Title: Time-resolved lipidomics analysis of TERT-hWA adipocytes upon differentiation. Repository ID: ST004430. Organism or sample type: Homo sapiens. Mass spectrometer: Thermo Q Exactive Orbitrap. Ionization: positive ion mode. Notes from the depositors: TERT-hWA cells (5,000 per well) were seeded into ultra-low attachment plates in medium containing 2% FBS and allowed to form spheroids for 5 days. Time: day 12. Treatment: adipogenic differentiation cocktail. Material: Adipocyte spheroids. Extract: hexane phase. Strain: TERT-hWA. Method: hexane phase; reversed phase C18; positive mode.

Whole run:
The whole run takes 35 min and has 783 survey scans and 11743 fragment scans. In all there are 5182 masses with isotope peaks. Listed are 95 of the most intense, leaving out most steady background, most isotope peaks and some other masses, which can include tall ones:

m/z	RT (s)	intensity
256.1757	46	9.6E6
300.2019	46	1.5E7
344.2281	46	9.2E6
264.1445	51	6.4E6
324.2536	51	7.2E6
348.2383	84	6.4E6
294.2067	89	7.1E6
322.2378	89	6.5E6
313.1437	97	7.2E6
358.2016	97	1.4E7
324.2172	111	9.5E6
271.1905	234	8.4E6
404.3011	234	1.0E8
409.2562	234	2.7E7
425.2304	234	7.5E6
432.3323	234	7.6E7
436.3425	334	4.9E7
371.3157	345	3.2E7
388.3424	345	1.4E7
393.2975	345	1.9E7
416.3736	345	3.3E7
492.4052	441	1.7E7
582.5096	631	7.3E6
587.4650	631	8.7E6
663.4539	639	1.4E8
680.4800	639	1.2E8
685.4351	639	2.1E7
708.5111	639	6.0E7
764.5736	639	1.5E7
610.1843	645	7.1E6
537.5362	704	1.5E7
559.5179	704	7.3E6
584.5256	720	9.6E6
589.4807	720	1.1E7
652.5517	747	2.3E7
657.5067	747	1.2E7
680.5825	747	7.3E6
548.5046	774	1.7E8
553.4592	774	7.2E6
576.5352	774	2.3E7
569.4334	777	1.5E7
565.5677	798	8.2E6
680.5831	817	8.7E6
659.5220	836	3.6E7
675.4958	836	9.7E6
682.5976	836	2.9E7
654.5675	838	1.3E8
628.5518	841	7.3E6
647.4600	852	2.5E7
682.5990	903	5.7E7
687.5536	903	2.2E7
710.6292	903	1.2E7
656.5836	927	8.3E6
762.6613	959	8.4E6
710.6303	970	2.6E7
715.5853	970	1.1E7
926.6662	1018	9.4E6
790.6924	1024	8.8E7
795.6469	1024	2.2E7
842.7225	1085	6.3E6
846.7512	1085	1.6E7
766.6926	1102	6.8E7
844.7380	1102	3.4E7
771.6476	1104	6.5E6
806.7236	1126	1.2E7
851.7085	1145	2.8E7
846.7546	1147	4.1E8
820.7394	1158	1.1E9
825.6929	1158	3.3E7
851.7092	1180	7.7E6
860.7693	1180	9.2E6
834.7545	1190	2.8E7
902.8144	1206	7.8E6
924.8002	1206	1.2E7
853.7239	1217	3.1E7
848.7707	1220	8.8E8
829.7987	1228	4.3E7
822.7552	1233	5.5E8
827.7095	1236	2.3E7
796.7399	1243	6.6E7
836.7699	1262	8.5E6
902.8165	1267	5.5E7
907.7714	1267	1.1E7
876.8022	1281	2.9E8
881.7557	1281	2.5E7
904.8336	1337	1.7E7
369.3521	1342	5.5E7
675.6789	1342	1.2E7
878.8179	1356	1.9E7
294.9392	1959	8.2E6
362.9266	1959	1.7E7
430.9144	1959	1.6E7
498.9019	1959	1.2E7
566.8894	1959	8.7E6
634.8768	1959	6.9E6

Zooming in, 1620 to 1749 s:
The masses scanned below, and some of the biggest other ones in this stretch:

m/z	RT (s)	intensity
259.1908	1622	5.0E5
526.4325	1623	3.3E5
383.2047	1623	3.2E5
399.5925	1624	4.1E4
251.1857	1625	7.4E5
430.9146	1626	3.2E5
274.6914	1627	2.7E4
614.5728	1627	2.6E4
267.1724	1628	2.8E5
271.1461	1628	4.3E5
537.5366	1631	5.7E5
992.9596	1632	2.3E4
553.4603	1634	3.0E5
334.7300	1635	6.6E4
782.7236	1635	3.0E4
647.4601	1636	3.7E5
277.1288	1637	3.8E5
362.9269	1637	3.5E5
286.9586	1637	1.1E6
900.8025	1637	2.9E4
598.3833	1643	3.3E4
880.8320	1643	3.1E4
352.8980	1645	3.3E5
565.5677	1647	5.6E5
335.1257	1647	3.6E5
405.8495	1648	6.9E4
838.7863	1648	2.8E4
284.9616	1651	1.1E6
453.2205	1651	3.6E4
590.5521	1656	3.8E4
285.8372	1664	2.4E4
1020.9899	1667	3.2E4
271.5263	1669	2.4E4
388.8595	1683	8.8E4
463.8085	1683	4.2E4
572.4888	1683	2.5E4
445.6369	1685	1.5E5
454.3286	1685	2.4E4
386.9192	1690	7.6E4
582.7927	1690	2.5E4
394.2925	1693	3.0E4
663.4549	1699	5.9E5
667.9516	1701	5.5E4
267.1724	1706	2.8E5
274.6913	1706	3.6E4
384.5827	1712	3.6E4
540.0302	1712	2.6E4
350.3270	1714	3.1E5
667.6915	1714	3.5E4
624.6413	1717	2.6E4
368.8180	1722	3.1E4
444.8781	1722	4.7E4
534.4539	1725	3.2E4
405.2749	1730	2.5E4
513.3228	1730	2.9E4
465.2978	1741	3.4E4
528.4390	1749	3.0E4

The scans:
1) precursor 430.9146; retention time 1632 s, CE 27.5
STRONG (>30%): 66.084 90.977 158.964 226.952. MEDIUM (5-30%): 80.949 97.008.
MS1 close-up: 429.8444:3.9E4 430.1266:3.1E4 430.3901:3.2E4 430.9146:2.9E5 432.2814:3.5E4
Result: Likely salt cluster ion.

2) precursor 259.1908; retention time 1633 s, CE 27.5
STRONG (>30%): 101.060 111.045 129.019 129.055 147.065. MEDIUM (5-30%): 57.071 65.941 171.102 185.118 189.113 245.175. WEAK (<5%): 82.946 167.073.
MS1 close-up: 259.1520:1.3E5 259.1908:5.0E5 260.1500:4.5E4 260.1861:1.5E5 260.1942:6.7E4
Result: C14H27O4+; most likely C14H26O4 as [M+H]+. No structure assigned. Likely class: Fatty Acyls.
Peak assignments:
  245.175 = C13H25O4+ (loss of CH2)
  189.113 = C9H17O4+ (loss of C5H10)
  185.118 = C10H17O3+ (loss of C4H10O)
  171.102 = C9H15O3+ (loss of C5H12O)
  147.065 = C6H11O4+ (loss of C8H16)
  129.055 = C6H9O3+ (loss of C8H18O)
  111.045 = C6H7O2+
  101.060 = C5H9O2+ (loss of C9H18O2)
  57.071 = C4H9+

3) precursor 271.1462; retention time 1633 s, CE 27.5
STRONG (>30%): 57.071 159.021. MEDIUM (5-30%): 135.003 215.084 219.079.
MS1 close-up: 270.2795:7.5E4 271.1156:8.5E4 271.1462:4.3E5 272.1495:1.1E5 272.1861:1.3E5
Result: C14H24O3P+; most likely C14H23O3P as [M+H]+. No structure assigned. This scan alone may not settle the call.
Peak assignments:
  215.084 = C10H16O3P+ (loss of C4H8)
  159.021 = C6H8O3P+ (loss of C8H16)
  57.071 = C4H9+
Structure candidates for C14H23O3P [M+H]+, most likely first:
  (2,4-ditert-butylphenyl) dihydrogen phosphite, CC(C)(C)c1ccc(OP(O)O)c(C(C)(C)C)c1 (0.29)
  something else (0.71)

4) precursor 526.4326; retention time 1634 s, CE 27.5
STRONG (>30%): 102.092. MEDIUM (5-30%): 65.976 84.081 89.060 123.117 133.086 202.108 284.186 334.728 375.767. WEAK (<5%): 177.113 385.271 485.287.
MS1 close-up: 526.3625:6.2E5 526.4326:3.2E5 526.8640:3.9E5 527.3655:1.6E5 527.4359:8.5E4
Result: The ion is C27H60NO8+. Likely class: Organooxygen compounds. This scan alone may not settle the call. The spectrum may be mixed.
Peak assignments:
  284.186 = C15H26NO4+
  202.108 = C9H16NO4+
  123.117 = C9H15+

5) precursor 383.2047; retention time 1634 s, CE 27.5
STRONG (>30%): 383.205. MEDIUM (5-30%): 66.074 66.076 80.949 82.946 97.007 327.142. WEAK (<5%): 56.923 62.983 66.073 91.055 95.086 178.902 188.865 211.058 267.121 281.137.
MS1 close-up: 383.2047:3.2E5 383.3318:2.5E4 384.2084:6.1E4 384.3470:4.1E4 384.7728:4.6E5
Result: Likely Tributyl citrate, CCCCOC(=O)CC(O)(CC(=O)OCCCC)C(=O)OCCCC or a close isomer (C18H32O7, [M+Na]+).

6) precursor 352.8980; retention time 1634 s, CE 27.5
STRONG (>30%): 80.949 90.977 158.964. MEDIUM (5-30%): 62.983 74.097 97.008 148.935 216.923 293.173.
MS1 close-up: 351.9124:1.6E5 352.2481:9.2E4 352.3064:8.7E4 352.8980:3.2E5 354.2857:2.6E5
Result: Likely inorganic or metal-containing ion.

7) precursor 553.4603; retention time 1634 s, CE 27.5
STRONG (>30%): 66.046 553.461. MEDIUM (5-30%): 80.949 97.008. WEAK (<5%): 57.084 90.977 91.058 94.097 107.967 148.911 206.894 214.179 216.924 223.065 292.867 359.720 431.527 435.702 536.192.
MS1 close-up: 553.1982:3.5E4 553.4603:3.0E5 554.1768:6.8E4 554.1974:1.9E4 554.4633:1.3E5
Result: The ion is C35H62NaO3+. Another ion of the same compound would help confirm this.

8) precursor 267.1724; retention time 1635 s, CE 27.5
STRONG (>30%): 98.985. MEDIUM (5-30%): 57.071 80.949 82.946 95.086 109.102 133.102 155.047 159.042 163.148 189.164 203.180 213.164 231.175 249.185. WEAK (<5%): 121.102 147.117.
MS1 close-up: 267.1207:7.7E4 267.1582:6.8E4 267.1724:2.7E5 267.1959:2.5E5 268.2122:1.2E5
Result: [M+H]+ of C12H27O4P; best candidate, uncertain: Tributyl phosphate, CCCCOP(=O)(OCCCC)OCCCC. The spectrum may be mixed.
Peak assignments:
  163.148 = C12H19+
  155.047 = C4H12O4P+ (loss of C8H16)
  147.117 = C11H15+
  133.102 = C10H13+
  121.102 = C9H13+
  109.102 = C8H13+
  98.985 = H4O4P+ (loss of C12H24)
  95.086 = C7H11+
  57.071 = C4H9+
Structure candidates for C12H27O4P [M+H]+, most likely first:
  Tributyl phosphate, CCCCOP(=O)(OCCCC)OCCCC (0.58)
  Triisobutyl phosphate, CC(C)COP(=O)(OCC(C)C)OCC(C)C (0.07)
  something else (0.35)

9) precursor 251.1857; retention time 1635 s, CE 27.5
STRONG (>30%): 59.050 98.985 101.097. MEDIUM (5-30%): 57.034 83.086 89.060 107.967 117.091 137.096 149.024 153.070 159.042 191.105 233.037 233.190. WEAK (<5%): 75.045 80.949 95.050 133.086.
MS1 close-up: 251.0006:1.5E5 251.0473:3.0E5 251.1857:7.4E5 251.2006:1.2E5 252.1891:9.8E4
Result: C12H27O5+; most likely C12H26O5 as [M+H]+. No structure assigned. Likely class: Organooxygen compounds. The spectrum may be mixed.
Peak assignments:
  137.096 = C9H13O+
  133.086 = C6H13O3+ (loss of C6H14O2)
  117.091 = C6H13O2+ (loss of C6H14O3)
  101.097 = C6H13O+ (loss of C6H14O4)
  95.050 = C6H7O+
  89.060 = C4H9O2+ (loss of C8H18O3)
  83.086 = C6H11+
  75.045 = C3H7O2+ (loss of C9H20O3)
  59.050 = C3H7O+ (loss of C9H20O4)
  57.034 = C3H5O+
Structure candidates for C12H26O5 [M+H]+, most likely first:
  Tetrapropylene glycol, CC(O)COC(C)COC(C)COC(C)CO (0.31)
  1-[2-[2-(2-hydroxypropoxy)propoxy]propoxy]propan-2-ol, CC(O)COCC(C)OCC(C)OCC(C)O (0.06)
  3-[3-[3-(3-hydroxypropoxy)propoxy]propoxy]propan-1-ol, OCCCOCCCOCCCOCCCO (0.05)
  CC(O)COC(C)COCC(C)OCC(C)O (0.03)
  something else (0.55)

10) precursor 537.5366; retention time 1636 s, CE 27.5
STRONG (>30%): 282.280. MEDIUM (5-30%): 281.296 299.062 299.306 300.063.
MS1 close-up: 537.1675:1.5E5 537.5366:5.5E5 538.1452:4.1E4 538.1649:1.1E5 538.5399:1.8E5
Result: Likely N-[2-(hexadecanoylamino)ethyl]hexadecanamide, CCCCCCCCCCCCCCCC(=O)NCCNC(=O)CCCCCCCCCCCCCCC or a close isomer (C34H68N2O2, [M+H]+). Likely class: Fatty Acyls.
Peak assignments:
  299.306 = C18H39N2O+
  282.280 = C18H36NO+
  281.296 = C18H37N2+

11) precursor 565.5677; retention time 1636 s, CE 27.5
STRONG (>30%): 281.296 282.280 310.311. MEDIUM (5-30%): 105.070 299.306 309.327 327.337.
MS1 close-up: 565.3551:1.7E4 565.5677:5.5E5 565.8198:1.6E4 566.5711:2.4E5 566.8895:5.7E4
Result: Likely N-[2-(hexadecanoylamino)ethyl]octadecanamide, CCCCCCCCCCCCCCCCCC(=O)NCCNC(=O)CCCCCCCCCCCCCCC or a close isomer (C36H72N2O2, [M+H]+). Likely class: Fatty Acyls.
Peak assignments:
  327.337 = C20H43N2O+
  310.311 = C20H40NO+
  309.327 = C20H41N2+
  299.306 = C18H39N2O+
  282.280 = C18H36NO+
  281.296 = C18H37N2+
  105.070 = C8H9+

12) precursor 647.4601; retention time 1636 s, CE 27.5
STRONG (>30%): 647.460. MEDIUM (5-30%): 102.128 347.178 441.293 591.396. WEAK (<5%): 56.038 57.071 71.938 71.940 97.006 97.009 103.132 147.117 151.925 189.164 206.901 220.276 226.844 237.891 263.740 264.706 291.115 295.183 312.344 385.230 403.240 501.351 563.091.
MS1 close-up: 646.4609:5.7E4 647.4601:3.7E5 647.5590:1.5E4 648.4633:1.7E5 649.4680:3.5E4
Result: [M+H]+ of C42H63O3P; a weak lead is Irgafos 168, CC(C)(C)c1ccc(OP(Oc2ccc(C(C)(C)C)cc2C(C)(C)C)Oc2ccc(C(C)(C)C)cc2C(C)(C)C)c(C(C)(C)C)c1 or something close to it. Likely class: Benzene and substituted derivatives.
Peak assignments:
  647.460 = C42H64O3P+ precursor
  591.396 = C38H56O3P+ (loss of C4H8)
  501.351 = C31H50O3P+ (loss of C11H14)
  403.240 = C24H36O3P+
  347.178 = C20H28O3P+
  291.115 = C16H20O3P+
  189.164 = C14H21+
  147.117 = C11H15+
  97.006 = CH6O3P+
  57.071 = C4H9+
Structure candidates for C42H63O3P [M+H]+, most likely first:
  Irgafos 168, CC(C)(C)c1ccc(OP(Oc2ccc(C(C)(C)C)cc2C(C)(C)C)Oc2ccc(C(C)(C)C)cc2C(C)(C)C)c(C(C)(C)C)c1 (0.44)
  tris(3,5-ditert-butylphenyl) phosphite, CC(C)(C)c1cc(OP(Oc2cc(C(C)(C)C)cc(C(C)(C)C)c2)Oc2cc(C(C)(C)C)cc(C(C)(C)C)c2)cc(C(C)(C)C)c1 (0.04)
  something else (0.52)

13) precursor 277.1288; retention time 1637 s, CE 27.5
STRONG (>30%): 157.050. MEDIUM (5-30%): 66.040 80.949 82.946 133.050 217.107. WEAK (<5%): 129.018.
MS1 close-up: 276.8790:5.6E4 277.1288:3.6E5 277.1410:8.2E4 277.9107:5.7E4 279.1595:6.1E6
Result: [M+H]+ of C12H20O7, probably Triethyl citrate, CCOC(=O)CC(O)(CC(=O)OCC)C(=O)OCC.
Peak assignments:
  217.107 = C10H17O5+ (loss of C2H4O2)
  157.050 = C7H9O4+ (loss of C5H12O3)
  133.050 = C5H9O4+ (loss of C7H12O3)
  129.018 = C5H5O4+ (loss of C7H16O3)
Structure candidates for C12H20O7 [M+H]+, most likely first:
  Triethyl citrate, CCOC(=O)CC(O)(CC(=O)OCC)C(=O)OCC (0.88)
  something else (0.12)

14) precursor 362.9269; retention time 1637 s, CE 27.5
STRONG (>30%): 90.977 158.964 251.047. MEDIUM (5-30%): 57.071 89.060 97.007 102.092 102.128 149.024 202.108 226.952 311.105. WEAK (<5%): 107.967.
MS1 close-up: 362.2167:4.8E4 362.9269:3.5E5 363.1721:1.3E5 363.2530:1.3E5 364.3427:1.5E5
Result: Likely salt cluster ion. The spectrum may be mixed.

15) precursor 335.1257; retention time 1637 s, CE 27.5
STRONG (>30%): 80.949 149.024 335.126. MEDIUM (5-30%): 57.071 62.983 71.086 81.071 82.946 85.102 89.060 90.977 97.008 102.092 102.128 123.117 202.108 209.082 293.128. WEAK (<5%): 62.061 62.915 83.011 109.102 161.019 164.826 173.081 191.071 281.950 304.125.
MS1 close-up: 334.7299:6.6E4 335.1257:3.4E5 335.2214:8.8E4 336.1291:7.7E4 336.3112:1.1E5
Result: The ion is C19H20NaO4+. Another ion of the same compound would help confirm this. The spectrum may be mixed.

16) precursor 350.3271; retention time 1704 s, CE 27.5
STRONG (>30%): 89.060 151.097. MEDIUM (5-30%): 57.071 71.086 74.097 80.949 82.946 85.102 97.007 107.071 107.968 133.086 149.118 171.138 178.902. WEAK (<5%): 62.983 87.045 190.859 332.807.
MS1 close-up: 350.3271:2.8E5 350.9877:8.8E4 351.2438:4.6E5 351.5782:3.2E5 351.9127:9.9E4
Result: C19H44NO4+; most likely C19H40O4 as [M+NH4]+. No structure assigned. Likely class: Organooxygen compounds.
Peak assignments:
  171.138 = C10H19O2+
  151.097 = C6H15O4+ (loss of C13H29N)
  149.118 = C7H17O3+
  107.071 = C4H11O3+
  87.045 = C4H7O2+
  85.102 = C6H13+
  71.086 = C5H11+
  57.071 = C4H9+
Structure candidates for C19H40O4 [M+NH4]+, most likely first:
  2-[2-(2-tridecoxyethoxy)ethoxy]ethanol, CCCCCCCCCCCCCOCCOCCOCCO (0.50)
  2-[2-(2-tridecan-2-yloxyethoxy)ethoxy]ethanol, CCCCCCCCCCCC(C)OCCOCCOCCO (0.07)
  2-[2-[2-(11-methyldodecoxy)ethoxy]ethoxy]ethanol, CC(C)CCCCCCCCCCOCCOCCOCCO (0.03)
  something else (0.40)

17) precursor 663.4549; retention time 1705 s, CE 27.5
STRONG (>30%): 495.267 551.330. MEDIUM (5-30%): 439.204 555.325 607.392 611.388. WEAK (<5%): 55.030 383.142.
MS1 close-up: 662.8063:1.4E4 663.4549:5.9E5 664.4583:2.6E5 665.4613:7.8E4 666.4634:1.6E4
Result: Neutral formula C42H63O4P ([M+H]+); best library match Tris(2,4-di-tert-butylphenyl)phosphate, SMILES CC(C)(C)c1ccc(OP(=O)(Oc2ccc(C(C)(C)C)cc2C(C)(C)C)Oc2ccc(C(C)(C)C)cc2C(C)(C)C)c(C(C)(C)C)c1.
Peak assignments:
  607.392 = C38H56O4P+ (loss of C4H8)
  551.330 = C34H48O4P+ (loss of C8H16)
  495.267 = C30H40O4P+ (loss of C12H24)
  439.204 = C26H32O4P+
  383.142 = C22H24O4P+

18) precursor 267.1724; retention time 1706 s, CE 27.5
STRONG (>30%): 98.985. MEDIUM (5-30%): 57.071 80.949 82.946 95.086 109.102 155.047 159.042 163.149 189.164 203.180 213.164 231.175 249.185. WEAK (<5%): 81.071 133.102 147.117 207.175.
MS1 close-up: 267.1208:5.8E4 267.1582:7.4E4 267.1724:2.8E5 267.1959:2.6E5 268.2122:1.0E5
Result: The ion is C12H28O4P+.
Peak assignments:
  163.149 = C12H19+
  155.047 = C4H12O4P+ (loss of C8H16)
  147.117 = C11H15+
  133.102 = C10H13+
  109.102 = C8H13+
  98.985 = H4O4P+ (loss of C12H24)
  95.086 = C7H11+
  81.071 = C6H9+
  57.071 = C4H9+
Structure candidates for C12H27O4P [M+H]+, most likely first:
  Tributyl phosphate, CCCCOP(=O)(OCCCC)OCCCC (0.35)
  Triisobutyl phosphate, CC(C)COP(=O)(OCC(C)C)OCC(C)C (0.13)
  something else (0.52)

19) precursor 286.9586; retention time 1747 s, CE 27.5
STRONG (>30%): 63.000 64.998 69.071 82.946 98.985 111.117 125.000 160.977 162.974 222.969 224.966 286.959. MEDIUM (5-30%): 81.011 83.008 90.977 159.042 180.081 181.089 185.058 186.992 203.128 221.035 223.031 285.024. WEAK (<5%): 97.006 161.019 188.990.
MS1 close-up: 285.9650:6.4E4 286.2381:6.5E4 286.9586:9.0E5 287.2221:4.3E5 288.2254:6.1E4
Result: The ion is C6H13Cl3O4P+. The selected precursor is its M+2 isotope peak.

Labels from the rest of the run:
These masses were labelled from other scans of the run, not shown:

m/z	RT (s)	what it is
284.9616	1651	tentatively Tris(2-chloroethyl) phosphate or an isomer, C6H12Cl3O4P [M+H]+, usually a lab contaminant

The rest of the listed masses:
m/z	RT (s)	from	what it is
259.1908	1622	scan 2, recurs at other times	probably C14H26O4 [M+H]+ (perhaps background, or a peak's tail)
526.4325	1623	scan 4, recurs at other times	probably C27H60NO8+ (the spectrum may be mixed) (perhaps background, or a peak's tail)
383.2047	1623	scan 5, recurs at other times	likely Tributyl citrate or an isomer, C18H32O7 [M+Na]+, usually a lab contaminant (perhaps background, or a peak's tail)
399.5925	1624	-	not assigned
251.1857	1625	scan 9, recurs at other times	probably C12H26O5 [M+H]+ (the spectrum may be mixed) (perhaps background, or a peak's tail)
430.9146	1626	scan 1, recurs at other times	probably a salt cluster ion (perhaps background, or a peak's tail)
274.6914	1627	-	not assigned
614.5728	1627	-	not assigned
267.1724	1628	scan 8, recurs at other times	tentatively Tributyl phosphate, C12H27O4P [M+H]+ (the spectrum may be mixed), usually a lab contaminant (perhaps background, or a peak's tail)
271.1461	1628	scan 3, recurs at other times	probably C14H23O3P [M+H]+ (perhaps background, or a peak's tail)
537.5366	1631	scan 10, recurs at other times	likely N-[2-(hexadecanoylamino)ethyl]hexadecanamide or an isomer, C34H68N2O2 [M+H]+, usually a lab contaminant (perhaps background, or a peak's tail)
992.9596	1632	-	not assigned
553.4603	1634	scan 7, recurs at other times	probably C35H62NaO3+ (perhaps background, or a peak's tail)
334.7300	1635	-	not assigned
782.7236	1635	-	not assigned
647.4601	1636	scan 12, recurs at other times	tentatively Irgafos 168 or an isomer, C42H63O3P [M+H]+, usually a lab contaminant (perhaps background, or a peak's tail)
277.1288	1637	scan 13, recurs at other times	likely Triethyl citrate, C12H20O7 [M+H]+, usually a lab contaminant (perhaps background, or a peak's tail)
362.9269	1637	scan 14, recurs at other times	probably a salt cluster ion (perhaps background, or a peak's tail)
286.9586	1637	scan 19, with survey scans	probably an isotope peak of 284.9616
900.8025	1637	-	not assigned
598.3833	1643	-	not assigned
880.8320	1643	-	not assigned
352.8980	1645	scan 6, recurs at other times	probably an inorganic or metal-containing ion (perhaps background, or a peak's tail)
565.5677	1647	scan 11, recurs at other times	likely N-[2-(hexadecanoylamino)ethyl]octadecanamide or an isomer, C36H72N2O2 [M+H]+, usually a lab contaminant (perhaps background, or a peak's tail)
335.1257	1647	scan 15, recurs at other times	probably C19H20NaO4+ (the spectrum may be mixed) (perhaps background, or a peak's tail)
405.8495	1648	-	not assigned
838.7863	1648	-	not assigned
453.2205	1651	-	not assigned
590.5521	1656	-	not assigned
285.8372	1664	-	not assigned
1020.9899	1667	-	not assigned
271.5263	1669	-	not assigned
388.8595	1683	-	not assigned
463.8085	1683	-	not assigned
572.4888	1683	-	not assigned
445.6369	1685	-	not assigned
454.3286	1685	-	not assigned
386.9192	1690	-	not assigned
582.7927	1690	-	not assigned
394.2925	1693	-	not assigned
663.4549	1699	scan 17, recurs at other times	putatively Tris(2,4-di-tert-butylphenyl)phosphate, C42H63O4P [M+H]+, usually a lab contaminant (perhaps background, or a peak's tail)
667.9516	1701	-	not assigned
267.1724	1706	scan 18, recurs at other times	C12H28O4P+ (perhaps background, or a peak's tail)
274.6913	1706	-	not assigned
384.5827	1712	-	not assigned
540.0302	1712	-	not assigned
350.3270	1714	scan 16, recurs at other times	probably C19H40O4 [M+NH4]+ (perhaps background, or a peak's tail)
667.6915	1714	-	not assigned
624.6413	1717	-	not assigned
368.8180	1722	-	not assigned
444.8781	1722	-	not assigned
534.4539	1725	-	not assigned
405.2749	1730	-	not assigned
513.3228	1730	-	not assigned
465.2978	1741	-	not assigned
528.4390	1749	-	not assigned